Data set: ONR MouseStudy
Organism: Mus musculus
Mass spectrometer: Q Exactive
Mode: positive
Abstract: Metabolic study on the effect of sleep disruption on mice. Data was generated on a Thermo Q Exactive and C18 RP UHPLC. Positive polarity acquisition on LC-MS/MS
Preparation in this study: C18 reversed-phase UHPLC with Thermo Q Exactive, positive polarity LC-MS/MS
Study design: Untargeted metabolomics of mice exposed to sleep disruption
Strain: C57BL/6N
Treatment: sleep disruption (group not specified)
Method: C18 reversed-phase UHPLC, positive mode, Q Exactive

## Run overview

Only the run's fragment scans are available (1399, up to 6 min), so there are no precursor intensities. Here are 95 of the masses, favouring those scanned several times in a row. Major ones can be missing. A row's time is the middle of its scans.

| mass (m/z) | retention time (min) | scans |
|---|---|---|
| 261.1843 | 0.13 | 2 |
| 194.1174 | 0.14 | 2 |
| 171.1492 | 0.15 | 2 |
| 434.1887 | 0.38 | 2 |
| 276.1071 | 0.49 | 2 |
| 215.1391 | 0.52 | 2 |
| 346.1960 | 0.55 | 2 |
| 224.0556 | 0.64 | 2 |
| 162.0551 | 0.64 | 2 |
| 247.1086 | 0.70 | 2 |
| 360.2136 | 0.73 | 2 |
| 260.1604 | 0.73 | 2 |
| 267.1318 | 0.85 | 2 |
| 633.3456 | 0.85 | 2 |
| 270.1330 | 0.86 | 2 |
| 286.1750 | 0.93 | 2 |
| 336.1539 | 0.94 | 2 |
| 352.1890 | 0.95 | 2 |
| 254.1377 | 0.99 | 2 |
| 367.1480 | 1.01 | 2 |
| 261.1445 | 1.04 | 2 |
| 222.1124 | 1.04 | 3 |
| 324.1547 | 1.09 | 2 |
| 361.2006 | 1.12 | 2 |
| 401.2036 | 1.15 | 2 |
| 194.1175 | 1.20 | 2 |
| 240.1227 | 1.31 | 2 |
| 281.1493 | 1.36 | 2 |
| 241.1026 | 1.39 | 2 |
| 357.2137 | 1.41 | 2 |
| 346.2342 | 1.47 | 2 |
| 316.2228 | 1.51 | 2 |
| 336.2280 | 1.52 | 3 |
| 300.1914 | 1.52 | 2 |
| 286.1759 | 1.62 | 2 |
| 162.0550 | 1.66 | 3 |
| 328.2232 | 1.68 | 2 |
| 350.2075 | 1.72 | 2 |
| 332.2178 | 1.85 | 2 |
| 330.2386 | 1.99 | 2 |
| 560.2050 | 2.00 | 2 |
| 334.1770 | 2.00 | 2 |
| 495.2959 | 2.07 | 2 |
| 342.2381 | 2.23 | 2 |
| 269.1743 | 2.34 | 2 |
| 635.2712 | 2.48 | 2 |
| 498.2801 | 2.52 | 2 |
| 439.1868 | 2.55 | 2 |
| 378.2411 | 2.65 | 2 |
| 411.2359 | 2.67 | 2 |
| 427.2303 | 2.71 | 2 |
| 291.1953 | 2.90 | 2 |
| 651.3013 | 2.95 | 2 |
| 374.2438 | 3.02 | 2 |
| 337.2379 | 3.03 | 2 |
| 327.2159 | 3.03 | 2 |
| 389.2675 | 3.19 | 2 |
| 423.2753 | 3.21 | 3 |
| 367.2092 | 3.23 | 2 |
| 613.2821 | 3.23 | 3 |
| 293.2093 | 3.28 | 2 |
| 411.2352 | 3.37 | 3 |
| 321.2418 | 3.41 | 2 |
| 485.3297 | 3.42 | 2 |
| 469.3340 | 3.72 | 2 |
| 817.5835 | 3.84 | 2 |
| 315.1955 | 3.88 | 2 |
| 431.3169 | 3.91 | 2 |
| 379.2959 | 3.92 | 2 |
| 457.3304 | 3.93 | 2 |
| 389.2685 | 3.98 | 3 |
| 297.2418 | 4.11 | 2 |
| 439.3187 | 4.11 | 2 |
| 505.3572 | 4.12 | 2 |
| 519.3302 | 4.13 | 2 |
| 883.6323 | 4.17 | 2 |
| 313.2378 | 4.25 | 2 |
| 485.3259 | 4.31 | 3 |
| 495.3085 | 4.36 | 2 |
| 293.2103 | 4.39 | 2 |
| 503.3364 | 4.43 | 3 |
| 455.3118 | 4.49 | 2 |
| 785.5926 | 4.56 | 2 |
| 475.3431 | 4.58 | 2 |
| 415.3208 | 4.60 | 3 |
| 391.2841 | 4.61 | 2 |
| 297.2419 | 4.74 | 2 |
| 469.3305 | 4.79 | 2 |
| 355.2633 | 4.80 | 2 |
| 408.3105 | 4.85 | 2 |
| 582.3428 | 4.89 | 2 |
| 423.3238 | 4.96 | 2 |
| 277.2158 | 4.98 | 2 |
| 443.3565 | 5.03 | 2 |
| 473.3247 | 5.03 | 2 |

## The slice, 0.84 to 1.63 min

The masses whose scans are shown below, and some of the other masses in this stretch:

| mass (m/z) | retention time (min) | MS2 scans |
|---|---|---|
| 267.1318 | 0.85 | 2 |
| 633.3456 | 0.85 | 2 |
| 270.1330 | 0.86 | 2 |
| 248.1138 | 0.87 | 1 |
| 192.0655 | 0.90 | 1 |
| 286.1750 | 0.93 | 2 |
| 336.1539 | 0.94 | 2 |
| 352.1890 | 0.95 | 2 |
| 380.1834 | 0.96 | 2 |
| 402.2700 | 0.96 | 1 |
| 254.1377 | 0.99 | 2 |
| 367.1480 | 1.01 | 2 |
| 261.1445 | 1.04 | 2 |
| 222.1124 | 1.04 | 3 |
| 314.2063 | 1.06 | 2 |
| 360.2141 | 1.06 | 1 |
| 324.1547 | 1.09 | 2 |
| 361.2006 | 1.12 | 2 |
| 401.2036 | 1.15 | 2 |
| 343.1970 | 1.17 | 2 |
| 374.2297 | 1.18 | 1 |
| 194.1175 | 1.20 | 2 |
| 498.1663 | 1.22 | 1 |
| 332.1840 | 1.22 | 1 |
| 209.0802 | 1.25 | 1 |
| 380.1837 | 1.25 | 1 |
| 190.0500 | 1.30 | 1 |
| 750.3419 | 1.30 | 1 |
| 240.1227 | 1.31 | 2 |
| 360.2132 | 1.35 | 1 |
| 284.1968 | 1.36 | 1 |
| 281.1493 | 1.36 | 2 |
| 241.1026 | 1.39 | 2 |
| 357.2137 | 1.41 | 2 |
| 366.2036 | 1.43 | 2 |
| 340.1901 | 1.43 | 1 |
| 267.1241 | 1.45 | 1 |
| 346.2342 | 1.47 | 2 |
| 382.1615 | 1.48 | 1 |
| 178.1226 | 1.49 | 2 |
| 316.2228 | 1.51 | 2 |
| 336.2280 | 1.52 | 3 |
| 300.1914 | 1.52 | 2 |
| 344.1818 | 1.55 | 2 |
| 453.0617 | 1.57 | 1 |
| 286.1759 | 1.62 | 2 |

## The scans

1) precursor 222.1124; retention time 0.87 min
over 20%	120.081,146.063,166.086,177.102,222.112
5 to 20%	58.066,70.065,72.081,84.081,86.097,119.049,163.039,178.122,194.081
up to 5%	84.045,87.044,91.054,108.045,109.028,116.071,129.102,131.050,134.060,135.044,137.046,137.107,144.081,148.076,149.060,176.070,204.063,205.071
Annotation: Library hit: CCC(=O)NC(Cc1ccccc1)C(=O)O; C12H15NO3; [M+H]+.
Annotated peaks:
  222.112: precursor
  194.081: C10H12NO3+ (C2H4 lost)
  178.122: C11H16NO+ (CO2 lost)
  176.070: C10H10NO2+ (C2H6O lost)
  166.086: C9H12NO2+ from *NC(Cc1ccccc1)C(=O)O
  163.039: C9H7O3+ (C3H9N lost)
  149.060: C9H9O2+ from *C(Cc1ccccc1)C(=O)O
  148.076: C9H10NO+ (C3H6O2 lost)
  144.081: C10H10N+ (C2H6O3 lost)
  135.044: C8H7O2+ (C4H9NO lost)
  134.060: C8H8NO+ (C4H8O2 lost)
  131.050: C9H7O+ (C3H9NO2 lost)
  120.081: C8H10N+ phenylalanine immonium
  119.049: C8H7O+
  116.071: C5H10NO2+
  109.028: C6H5O2+
  108.045: C6H6NO+
  91.054: C7H7+ benzyl/tropylium
  87.044: C4H7O2+
  86.097: C5H12N+
  84.081: C5H10N+
  84.045: C4H6NO+
  72.081: C4H10N+
  70.065: C4H8N+
  58.066: C3H8N+

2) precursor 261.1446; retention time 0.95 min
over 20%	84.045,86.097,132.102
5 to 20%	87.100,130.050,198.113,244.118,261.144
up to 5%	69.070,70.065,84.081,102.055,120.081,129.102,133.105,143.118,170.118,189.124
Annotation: [M+H]+, C11H20N2O5, CC(C)CC(N=C(O)CCC(N)C(=O)O)C(=O)O, gamma-Glutamylleucine [level 2] A positional isomer or stereoisomer could give the same spectrum. Compound class: Organic acids and derivatives / Carboxylic acids and derivatives.
Annotated peaks:
  261.144: precursor
  244.118: C11H18NO5+ (NH3 lost)
  198.113: C10H16NO3+ (CH5NO2 lost)
  170.118: C9H16NO2+ (C2H5NO3 lost)
  132.102: C6H14NO2+
  130.050: C5H8NO3+
  102.055: C4H8NO2+
  86.097: C5H12N+
  84.045: C4H6NO+

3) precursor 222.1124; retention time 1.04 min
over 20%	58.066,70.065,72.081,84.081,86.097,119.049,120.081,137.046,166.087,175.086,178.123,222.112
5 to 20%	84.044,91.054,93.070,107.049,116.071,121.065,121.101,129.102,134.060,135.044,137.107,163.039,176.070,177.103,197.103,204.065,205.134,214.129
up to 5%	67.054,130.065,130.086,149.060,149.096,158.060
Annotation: Ion formula C12H16NO3+; adduct and structure open.
Annotated peaks:
  222.112: precursor
  178.123: C11H16NO+ (CO2 lost)
  176.070: C10H10NO2+ (C2H6O lost)
  166.087: C9H12NO2+ (C3H4O lost)
  163.039: C9H7O3+ (C3H9N lost)
  158.060: C10H8NO+
  149.096: C10H13O+ (C2H3NO2 lost)
  149.060: C9H9O2+ (C3H7NO lost)
  135.044: C8H7O2+ (C4H9NO lost)
  134.060: C8H8NO+ (C4H8O2 lost)
  130.086: C6H12NO2+ (C6H4O lost)
  130.065: C9H8N+ (C3H8O3 lost)
  121.065: C8H9O+
  120.081: C8H10N+
  119.049: C8H7O+
  116.071: C5H10NO2+
  107.049: C7H7O+
  93.070: C7H9+
  91.054: C7H7+
  86.097: C5H12N+
  84.081: C5H10N+
  84.044: C4H6NO+
  72.081: C4H10N+
  70.065: C4H8N+
  67.054: C5H7+
  58.066: C3H8N+

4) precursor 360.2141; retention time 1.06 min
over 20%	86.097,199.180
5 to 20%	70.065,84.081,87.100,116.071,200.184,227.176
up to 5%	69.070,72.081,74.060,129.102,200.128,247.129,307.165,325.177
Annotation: Tentatively Leu-Leu-Asp, CC(C)CC(N)C(=O)NC(CC(C)C)C(=O)NC(CC(=O)O)C(=O)O or a related isomer (C16H29N3O6, [M+H]+).
Annotated peaks:
  307.165: C16H23N2O4+ (2 H2O + NH3 lost)
  247.129: C10H19N2O5+
  227.176: C12H23N2O2+
  200.128: C10H18NO3+
  199.180: C11H23N2O+
  116.071: C5H10NO2+
  86.097: C5H12N+
  84.081: C5H10N+
  70.065: C4H8N+
Structure candidates for C16H29N3O6 [M+H]+, most likely first:
  Leu-Leu-Asp, CC(C)CC(N)C(=O)NC(CC(C)C)C(=O)NC(CC(=O)O)C(=O)O, p=0.30
  Leu-Ile-Asp, CCC(C)C(NC(=O)C(N)CC(C)C)C(=O)NC(CC(=O)O)C(=O)O, p=0.07
  Ile-Leu-Asp, CCC(C)C(N)C(=O)NC(CC(C)C)C(=O)NC(CC(=O)O)C(=O)O, p=0.05
  Ile-Ile-Asp, CCC(C)C(N)C(=O)NC(C(=O)NC(CC(=O)O)C(=O)O)C(C)CC, p=0.05
  none of these, p=0.53

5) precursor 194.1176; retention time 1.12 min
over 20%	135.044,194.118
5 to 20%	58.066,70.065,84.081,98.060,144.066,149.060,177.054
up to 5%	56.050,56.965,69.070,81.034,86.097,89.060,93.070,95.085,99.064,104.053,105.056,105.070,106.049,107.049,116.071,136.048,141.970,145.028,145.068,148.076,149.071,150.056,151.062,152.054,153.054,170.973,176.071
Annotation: C11H16NO2+; most likely C11H15NO2 as [M+H]+. No structure assigned.
Annotated peaks:
  194.118: precursor
  150.056: C8H8NO2+ (C3H8 lost)
  149.060: C9H9O2+ (C2H7N lost)
  135.044: C8H7O2+ (C3H9N lost)
  107.049: C7H7O+ (C4H9NO lost)
  105.070: C8H9+ (C3H7NO2 lost)
  98.060: C5H8NO+ (C6H8O lost)
  86.097: C5H12N+
  84.081: C5H10N+
  70.065: C4H8N+
  69.070: C5H9+
  58.066: C3H8N+
  56.050: C3H6N+

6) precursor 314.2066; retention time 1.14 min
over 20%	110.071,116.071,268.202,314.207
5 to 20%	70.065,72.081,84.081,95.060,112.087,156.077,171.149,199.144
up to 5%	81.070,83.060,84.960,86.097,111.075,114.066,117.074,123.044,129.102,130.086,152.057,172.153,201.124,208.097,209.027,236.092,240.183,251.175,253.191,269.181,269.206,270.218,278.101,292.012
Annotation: Ion formula C15H28N3O4+; adduct and structure open. Class: Carboxylic acids and derivatives.
Annotated peaks:
  314.207: precursor
  270.218: C14H28N3O2+ (CO2 lost)
  268.202: C14H26N3O2+ (CH2O2 lost)
  253.191: C14H25N2O2+ (CH3NO2 lost)
  199.144: C10H19N2O2+
  171.149: C9H19N2O+
  156.077: C6H10N3O2+
  129.102: C6H13N2O+
  116.071: C5H10NO2+
  114.066: C4H8N3O+
  112.087: C5H10N3+
  110.071: C5H8N3+
  95.060: C5H7N2+
  86.097: C5H12N+
  84.081: C5H10N+
  83.060: C4H7N2+
  72.081: C4H10N+
  70.065: C4H8N+

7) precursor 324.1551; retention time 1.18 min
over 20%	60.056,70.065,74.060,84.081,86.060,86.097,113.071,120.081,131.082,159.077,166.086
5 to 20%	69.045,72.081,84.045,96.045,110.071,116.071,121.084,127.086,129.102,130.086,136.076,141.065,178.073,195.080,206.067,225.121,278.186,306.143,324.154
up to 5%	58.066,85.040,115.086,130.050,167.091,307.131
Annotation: Tentatively Gly-Thr-Phe, CC(O)C(NC(=O)CN)C(=O)NC(Cc1ccccc1)C(=O)O or a related isomer (C15H21N3O5, [M+H]+). Class: Carboxylic acids and derivatives.
Annotated peaks:
  324.154: precursor
  306.143: C15H20N3O4+ (H2O lost)
  195.080: C14H11O+
  178.073: C9H10N2O2+•
  166.086: C9H12NO2+
  159.077: C6H11N2O3+
  141.065: C6H9N2O2+
  136.076: C8H10NO+
  131.082: C5H11N2O2+
  130.086: C6H12NO2+
  129.102: C6H13N2O+
  127.086: C6H11N2O+
  120.081: C8H10N+
  116.071: C5H10NO2+
  113.071: C5H9N2O+
  110.071: C5H8N3+
  96.045: C5H6NO+
  86.097: C5H12N+
  86.060: C4H8NO+
  84.081: C5H10N+
  84.045: C4H6NO+
  74.060: C3H8NO+
  72.081: C4H10N+
  70.065: C4H8N+
  69.045: C3H5N2+

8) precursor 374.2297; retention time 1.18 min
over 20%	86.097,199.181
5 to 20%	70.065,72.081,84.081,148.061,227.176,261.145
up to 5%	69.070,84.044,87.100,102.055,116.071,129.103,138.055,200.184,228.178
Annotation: Tentatively Ile-Ile-Glu, CCC(C)C(N)C(=O)NC(C(=O)NC(CCC(=O)O)C(=O)O)C(C)CC or a related isomer (C17H31N3O6, [M+H]+).
Annotated peaks:
  261.145: C11H21N2O5+
  227.176: C12H23N2O2+
  199.181: C11H23N2O+
  148.061: C5H10NO4+
  86.097: C5H12N+
  84.081: C5H10N+
  72.081: C4H10N+
  70.065: C4H8N+
Structure candidates for C17H31N3O6 [M+H]+, most likely first:
  Ile-Ile-Glu, CCC(C)C(N)C(=O)NC(C(=O)NC(CCC(=O)O)C(=O)O)C(C)CC, p=0.16
  Leu-Leu-Glu, CC(C)CC(N)C(=O)NC(CC(C)C)C(=O)NC(CCC(=O)O)C(=O)O, p=0.10
  Ile-Leu-Glu, CCC(C)C(N)C(=O)NC(CC(C)C)C(=O)NC(CCC(=O)O)C(=O)O, p=0.07
  Leu-Ile-Glu, CCC(C)C(NC(=O)C(N)CC(C)C)C(=O)NC(CCC(=O)O)C(=O)O, p=0.05
  none of these, p=0.62

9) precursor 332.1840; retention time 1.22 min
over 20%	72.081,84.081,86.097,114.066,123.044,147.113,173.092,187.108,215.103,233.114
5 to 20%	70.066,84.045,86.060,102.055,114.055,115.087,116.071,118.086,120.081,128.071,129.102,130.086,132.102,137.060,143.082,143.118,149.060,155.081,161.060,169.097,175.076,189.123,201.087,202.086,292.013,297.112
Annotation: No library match. No formula scored well. Small ions: 147.113 C6H15N2O2+, 143.118 C7H15N2O+, 143.082 C6H11N2O2+, 132.102 C6H14NO2+, 130.086 C6H12NO2+, 129.102 C6H13N2O+, 128.071 C6H10NO2+, 123.044 C7H7O2+, 120.081 C8H10N+, 118.086 C5H12NO2+, 116.071 C5H10NO2+, 115.087 C5H11N2O+, 114.055 C5H8NO2+, 102.055 C4H8NO2+, 86.097 C5H12N+, 86.060 C4H8NO+, 84.081 C5H10N+, 84.045 C4H6NO+, 72.081 C4H10N+, 70.066 C4H8N+. Often a marker: 86.097 (leucine or isoleucine immonium), 84.081 (lysine or pipecolate immonium), 70.066 (proline immonium); isomers are possible.

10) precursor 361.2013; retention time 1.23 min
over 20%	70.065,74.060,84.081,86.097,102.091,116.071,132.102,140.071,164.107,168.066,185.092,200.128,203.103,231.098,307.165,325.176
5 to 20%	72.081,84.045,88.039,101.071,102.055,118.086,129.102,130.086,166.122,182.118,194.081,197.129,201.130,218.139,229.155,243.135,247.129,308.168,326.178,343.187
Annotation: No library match. No formula scored well. Small ions: 168.066 C8H10NO3+, 164.107 C10H14NO+, 140.071 C7H10NO2+, 130.086 C6H12NO2+, 129.102 C6H13N2O+, 118.086 C5H12NO2+, 116.071 C5H10NO2+, 102.091 C5H12NO+, 102.055 C4H8NO2+, 101.071 C4H9N2O+, 88.039 C3H6NO2+, 86.097 C5H12N+, 84.081 C5H10N+, 84.045 C4H6NO+, 74.060 C3H8NO+, 72.081 C4H10N+, 70.065 C4H8N+. Often a marker: 86.097 (leucine or isoleucine immonium), 84.081 (lysine or pipecolate immonium), 84.045 (glutamate or glutamine fragment); isomers are possible.

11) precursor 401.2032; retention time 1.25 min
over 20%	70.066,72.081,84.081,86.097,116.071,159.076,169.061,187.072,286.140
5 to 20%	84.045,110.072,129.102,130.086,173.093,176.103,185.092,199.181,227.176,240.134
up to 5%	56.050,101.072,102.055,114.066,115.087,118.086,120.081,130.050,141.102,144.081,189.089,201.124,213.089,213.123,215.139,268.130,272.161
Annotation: C17H29N4O7+; most likely C17H28N4O7 as [M+H]+. No structure assigned. Class: Carboxylic acids and derivatives.
Annotated peaks:
  286.140: C12H20N3O5+
  272.161: C12H22N3O4+
  240.134: C11H18N3O3+
  227.176: C12H23N2O2+
  215.139: C10H19N2O3+
  213.123: C10H17N2O3+
  199.181: C11H23N2O+
  187.072: C7H11N2O4+
  185.092: C8H13N2O3+
  176.103: C6H14N3O3+
  173.093: C7H13N2O3+
  169.061: C7H9N2O3+
  159.076: C6H11N2O3+
  130.086: C6H12NO2+
  130.050: C5H8NO3+
  129.102: C6H13N2O+
  116.071: C5H10NO2+
  115.087: C5H11N2O+
  110.072: C5H8N3+
  86.097: C5H12N+
  84.081: C5H10N+
  84.045: C4H6NO+
  72.081: C4H10N+
  70.066: C4H8N+

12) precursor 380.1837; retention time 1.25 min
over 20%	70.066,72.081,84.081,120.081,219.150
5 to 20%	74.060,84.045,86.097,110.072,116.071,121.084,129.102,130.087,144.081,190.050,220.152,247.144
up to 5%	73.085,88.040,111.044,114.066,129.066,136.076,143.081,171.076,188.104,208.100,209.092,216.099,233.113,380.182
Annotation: Tentatively Val-Phe-Asp, CC(C)C(N)C(=O)NC(Cc1ccccc1)C(=O)NC(CC(=O)O)C(=O)O or a related isomer (C18H25N3O6, [M+H]+). Class: Polypeptides.
Annotated peaks:
  380.182: precursor
  247.144: C14H19N2O2+
  219.150: C13H19N2O+
  209.092: C10H13N2O3+
  190.050: C10H8NO3+
  144.081: C10H10N+
  130.087: C6H12NO2+
  129.102: C6H13N2O+
  120.081: C8H10N+
  116.071: C5H10NO2+
  110.072: C5H8N3+
  86.097: C5H12N+
  84.081: C5H10N+
  84.045: C4H6NO+
  74.060: C3H8NO+
  72.081: C4H10N+
  70.066: C4H8N+

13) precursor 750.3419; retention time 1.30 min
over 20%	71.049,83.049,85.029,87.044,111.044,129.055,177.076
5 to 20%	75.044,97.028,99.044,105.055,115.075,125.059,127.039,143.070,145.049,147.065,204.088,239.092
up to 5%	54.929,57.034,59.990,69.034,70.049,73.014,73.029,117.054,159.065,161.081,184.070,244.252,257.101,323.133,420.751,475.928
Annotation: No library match. Ranked ion formulas (unconfirmed): C48H48NO7+ 0.39. Small ions: 129.055 C6H9O3+, 127.039 C6H7O3+, 115.075 C6H11O2+, 105.055 C4H9O3+, 87.044 C4H7O2+, 85.029 C4H5O2+, 83.049 C5H7O+, 75.044 C3H7O2+, 71.049 C4H7O+.

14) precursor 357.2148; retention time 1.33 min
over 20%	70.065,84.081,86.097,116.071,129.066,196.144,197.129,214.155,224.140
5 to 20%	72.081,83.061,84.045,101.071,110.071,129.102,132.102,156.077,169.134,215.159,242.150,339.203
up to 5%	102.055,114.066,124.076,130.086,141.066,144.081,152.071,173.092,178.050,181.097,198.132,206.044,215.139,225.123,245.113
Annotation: C16H29N4O5+; most likely C16H28N4O5 as [M+H]+. No structure assigned. Class: Carboxylic acids and derivatives.
Annotated peaks:
  339.203: C16H27N4O4+ (H2O lost)
  242.150: C11H20N3O3+
  224.140: C11H18N3O2+
  215.139: C10H19N2O3+
  214.155: C10H20N3O2+
  197.129: C10H17N2O2+
  196.144: C10H18N3O+
  178.050: C9H8NO3+
  173.092: C7H13N2O3+
  169.134: C9H17N2O+
  156.077: C6H10N3O2+
  141.066: C6H9N2O2+
  132.102: C6H14NO2+
  129.102: C6H13N2O+
  129.066: C5H9N2O2+
  116.071: C5H10NO2+
  110.071: C5H8N3+
  101.071: C4H9N2O+
  86.097: C5H12N+
  84.081: C5H10N+
  84.045: C4H6NO+
  83.061: C4H7N2+
  72.081: C4H10N+
  70.065: C4H8N+
Structure candidates for C16H28N4O5 [M+H]+, most likely first:
  Gln-Leu-Pro, CC(C)CC(NC(=O)C(N)CCC(N)=O)C(=O)N1CCCC1C(=O)O, p=0.46
  Gln-Ile-Pro, CCC(C)C(NC(=O)C(N)CCC(N)=O)C(=O)N1CCCC1C(=O)O, p=0.12
  none of these, p=0.42

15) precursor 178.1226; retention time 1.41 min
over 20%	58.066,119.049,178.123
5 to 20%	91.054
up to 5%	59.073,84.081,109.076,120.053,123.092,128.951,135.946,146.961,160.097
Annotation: Ion formula C11H16NO+; adduct and structure open. Class: Benzene and substituted derivatives.
Annotated peaks:
  178.123: precursor
  119.049: C8H7O+ (C3H9N lost)
  91.054: C7H7+ (C4H9NO lost)
  58.066: C3H8N+
Structure candidates for C11H16NO [M]+, most likely first:
  (3-formylphenyl)methyl-trimethylazanium, C[N+](C)(C)Cc1cccc(C=O)c1, p=0.34
  (2-formylphenyl)methyl-trimethylazanium, C[N+](C)(C)Cc1ccccc1C=O, p=0.27
  trimethyl(phenacyl)azanium, C[N+](C)(C)CC(=O)c1ccccc1, p=0.16
  (4-formylphenyl)methyl-trimethylazanium, C[N+](C)(C)Cc1ccc(C=O)cc1, p=0.04
  none of these, p=0.19

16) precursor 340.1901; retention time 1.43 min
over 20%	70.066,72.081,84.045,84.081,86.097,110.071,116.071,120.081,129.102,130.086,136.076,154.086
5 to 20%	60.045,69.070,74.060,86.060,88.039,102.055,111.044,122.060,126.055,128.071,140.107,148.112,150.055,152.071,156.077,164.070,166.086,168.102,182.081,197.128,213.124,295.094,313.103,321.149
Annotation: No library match. Ranked ion formulas (unconfirmed): C21H26NO3+ 0.78; C13H30N3O5S+ 0.18. The first would be C21H25NO3 as [M+H]+. Assuming C21H26NO3+: assigned product ions: 182.081 C9H12NO3+, 168.102 C9H14NO2+, 166.086 C9H12NO2+, 164.070 C9H10NO2+, 154.086 C8H12NO2+, 152.071 C8H10NO2+, 150.055 C8H8NO2+, 148.112 C10H14N+, 140.107 C8H14NO+, 136.076 C8H10NO+, 130.086 C6H12NO2+, 128.071 C6H10NO2+, 126.055 C6H8NO2+, 122.060 C7H8NO+, 120.081 C8H10N+, 116.071 C5H10NO2+, 111.044 C6H7O2+, 102.055 C4H8NO2+, 88.039 C3H6NO2+, 86.097 C5H12N+, 86.060 C4H8NO+, 84.081 C5H10N+, 84.045 C4H6NO+, 74.060 C3H8NO+, 72.081 C4H10N+, 70.066 C4H8N+, 69.070 C5H9+, 60.045 C2H6NO+.

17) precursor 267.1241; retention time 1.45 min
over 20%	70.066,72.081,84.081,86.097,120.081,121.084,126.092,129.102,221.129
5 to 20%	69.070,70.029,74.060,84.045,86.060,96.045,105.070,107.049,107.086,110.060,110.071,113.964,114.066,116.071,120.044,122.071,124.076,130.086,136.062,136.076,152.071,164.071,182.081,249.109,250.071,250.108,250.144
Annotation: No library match. Ranked ion formulas (unconfirmed): C15H15N4O+ 0.16. Small ions: 136.076 C8H10NO+, 129.102 C6H13N2O+, 126.092 C7H12NO+, 124.076 C7H10NO+, 120.081 C8H10N+, 110.060 C6H8NO+, 107.086 C8H11+, 107.049 C7H7O+, 105.070 C8H9+, 96.045 C5H6NO+, 86.097 C5H12N+, 86.060 C4H8NO+, 84.081 C5H10N+, 84.045 C4H6NO+, 74.060 C3H8NO+, 72.081 C4H10N+, 70.066 C4H8N+, 70.029 C3H4NO+, 69.070 C5H9+. Often a marker: 136.076 (tyrosine immonium), 120.081 (phenylalanine immonium), 86.097 (leucine or isoleucine immonium); isomers are possible.

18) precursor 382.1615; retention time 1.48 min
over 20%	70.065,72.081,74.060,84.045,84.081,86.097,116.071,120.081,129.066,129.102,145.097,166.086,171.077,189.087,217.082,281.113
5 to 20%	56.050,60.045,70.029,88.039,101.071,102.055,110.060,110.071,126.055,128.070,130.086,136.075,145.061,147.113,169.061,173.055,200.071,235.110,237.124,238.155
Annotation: C17H24N3O7+; most likely C17H23N3O7 as [M+H]+. No structure assigned.
Annotated peaks:
  281.113: C13H17N2O5+
  238.155: C12H20N3O2+
  237.124: C12H17N2O3+
  217.082: C8H13N2O5+
  200.071: C12H10NO2+
  189.087: C7H13N2O4+
  173.055: C6H9N2O4+
  171.077: C7H11N2O3+
  169.061: C7H9N2O3+
  166.086: C9H12NO2+
  147.113: C6H15N2O2+
  145.097: C6H13N2O2+
  145.061: C5H9N2O3+
  136.075: C8H10NO+
  130.086: C6H12NO2+
  129.102: C6H13N2O+
  129.066: C5H9N2O2+
  128.070: C6H10NO2+
  126.055: C6H8NO2+
  120.081: C8H10N+
  116.071: C5H10NO2+
  110.071: C5H8N3+
  110.060: C6H8NO+
  102.055: C4H8NO2+
  101.071: C4H9N2O+
  88.039: C3H6NO2+
  86.097: C5H12N+
  84.081: C5H10N+
  84.045: C4H6NO+
  74.060: C3H8NO+
  72.081: C4H10N+
  70.065: C4H8N+
  70.029: C3H4NO+
  60.045: C2H6NO+
  56.050: C3H6N+
Structure candidates for C17H23N3O7 [M+H]+, most likely first:
  Asp-Thr-Phe, CC(O)C(NC(=O)C(N)CC(=O)O)C(=O)NC(Cc1ccccc1)C(=O)O, p=0.09
  Ser-Glu-Phe, NC(CO)C(=O)NC(CCC(=O)O)C(=O)NC(Cc1ccccc1)C(=O)O, p=0.07
  Glu-Ser-Phe, NC(CCC(=O)O)C(=O)NC(CO)C(=O)NC(Cc1ccccc1)C(=O)O, p=0.04
  none of these, p=0.80

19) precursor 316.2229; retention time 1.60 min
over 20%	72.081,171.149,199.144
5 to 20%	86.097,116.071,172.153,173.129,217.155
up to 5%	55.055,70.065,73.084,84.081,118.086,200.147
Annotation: Likely CC(C)C(N)C(=O)NC(C(=O)NC(C(=O)O)C(C)C)C(C)C or a close isomer (C15H29N3O4, [M+H]+). Class: Polypeptides.
Annotated peaks:
  217.155: C10H21N2O3+ (C5H9NO lost)
  199.144: C10H19N2O2+
  173.129: C8H17N2O2+
  171.149: C9H19N2O+
  116.071: C5H10NO2+
  86.097: C5H12N+
  72.081: C4H10N+

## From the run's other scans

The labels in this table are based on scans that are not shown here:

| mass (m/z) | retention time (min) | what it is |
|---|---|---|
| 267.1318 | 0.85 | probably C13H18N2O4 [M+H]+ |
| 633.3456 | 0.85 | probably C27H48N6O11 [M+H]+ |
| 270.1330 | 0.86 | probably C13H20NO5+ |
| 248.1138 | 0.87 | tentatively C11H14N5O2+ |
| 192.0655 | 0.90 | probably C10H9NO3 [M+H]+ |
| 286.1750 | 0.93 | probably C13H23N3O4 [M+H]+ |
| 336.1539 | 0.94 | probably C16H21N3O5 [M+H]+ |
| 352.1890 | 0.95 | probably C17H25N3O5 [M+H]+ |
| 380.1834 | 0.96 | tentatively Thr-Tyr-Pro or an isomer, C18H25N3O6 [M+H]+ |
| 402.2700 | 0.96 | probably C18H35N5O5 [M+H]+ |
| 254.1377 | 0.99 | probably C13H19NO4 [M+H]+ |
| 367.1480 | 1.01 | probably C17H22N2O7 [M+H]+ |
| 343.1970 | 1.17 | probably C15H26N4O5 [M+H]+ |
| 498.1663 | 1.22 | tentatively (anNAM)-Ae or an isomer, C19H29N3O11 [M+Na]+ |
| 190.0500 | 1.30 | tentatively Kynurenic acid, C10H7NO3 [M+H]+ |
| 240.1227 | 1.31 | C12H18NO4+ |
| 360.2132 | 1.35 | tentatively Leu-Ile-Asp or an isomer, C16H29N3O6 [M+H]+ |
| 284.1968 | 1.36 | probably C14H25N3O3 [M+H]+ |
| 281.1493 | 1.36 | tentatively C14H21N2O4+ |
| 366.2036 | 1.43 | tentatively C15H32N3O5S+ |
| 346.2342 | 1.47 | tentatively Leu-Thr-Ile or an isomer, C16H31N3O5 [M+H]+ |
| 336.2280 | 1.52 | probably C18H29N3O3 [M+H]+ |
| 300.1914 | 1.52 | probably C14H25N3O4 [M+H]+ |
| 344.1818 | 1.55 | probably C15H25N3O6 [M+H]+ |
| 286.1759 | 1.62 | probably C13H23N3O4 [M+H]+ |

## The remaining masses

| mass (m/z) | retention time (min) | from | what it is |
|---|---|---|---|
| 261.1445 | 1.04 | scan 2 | putatively gamma-Glutamylleucine or an isomer, C11H20N2O5 [M+H]+ |
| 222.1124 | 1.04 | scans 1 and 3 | putatively CCC(=O)NC(Cc1ccccc1)C(=O)O, C12H15NO3 [M+H]+ |
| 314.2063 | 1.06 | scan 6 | C15H28N3O4+ |
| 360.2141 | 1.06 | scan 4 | tentatively Leu-Leu-Asp or an isomer, C16H29N3O6 [M+H]+ |
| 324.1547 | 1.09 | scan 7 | tentatively Gly-Thr-Phe or an isomer, C15H21N3O5 [M+H]+ |
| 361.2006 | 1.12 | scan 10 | unlabelled |
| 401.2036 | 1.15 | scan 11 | probably C17H28N4O7 [M+H]+ |
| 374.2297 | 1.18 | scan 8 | tentatively Ile-Ile-Glu or an isomer, C17H31N3O6 [M+H]+ |
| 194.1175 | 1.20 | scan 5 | probably C11H15NO2 [M+H]+ |
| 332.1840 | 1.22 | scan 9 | unlabelled |
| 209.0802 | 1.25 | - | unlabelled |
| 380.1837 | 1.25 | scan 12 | tentatively Val-Phe-Asp or an isomer, C18H25N3O6 [M+H]+ |
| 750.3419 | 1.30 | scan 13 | unlabelled |
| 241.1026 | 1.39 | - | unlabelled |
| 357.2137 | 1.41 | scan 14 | probably C16H28N4O5 [M+H]+ |
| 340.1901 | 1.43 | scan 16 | unlabelled |
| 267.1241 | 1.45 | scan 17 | unlabelled |
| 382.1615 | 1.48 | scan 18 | probably C17H23N3O7 [M+H]+ |
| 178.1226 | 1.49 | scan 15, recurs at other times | C11H16NO+ (perhaps background, or a peak's tail) |
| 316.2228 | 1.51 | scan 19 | likely CC(C)C(N)C(=O)NC(C(=O)NC(C(=O)O)C(C)C)C(C)C or an isomer, C15H29N3O4 [M+H]+ |
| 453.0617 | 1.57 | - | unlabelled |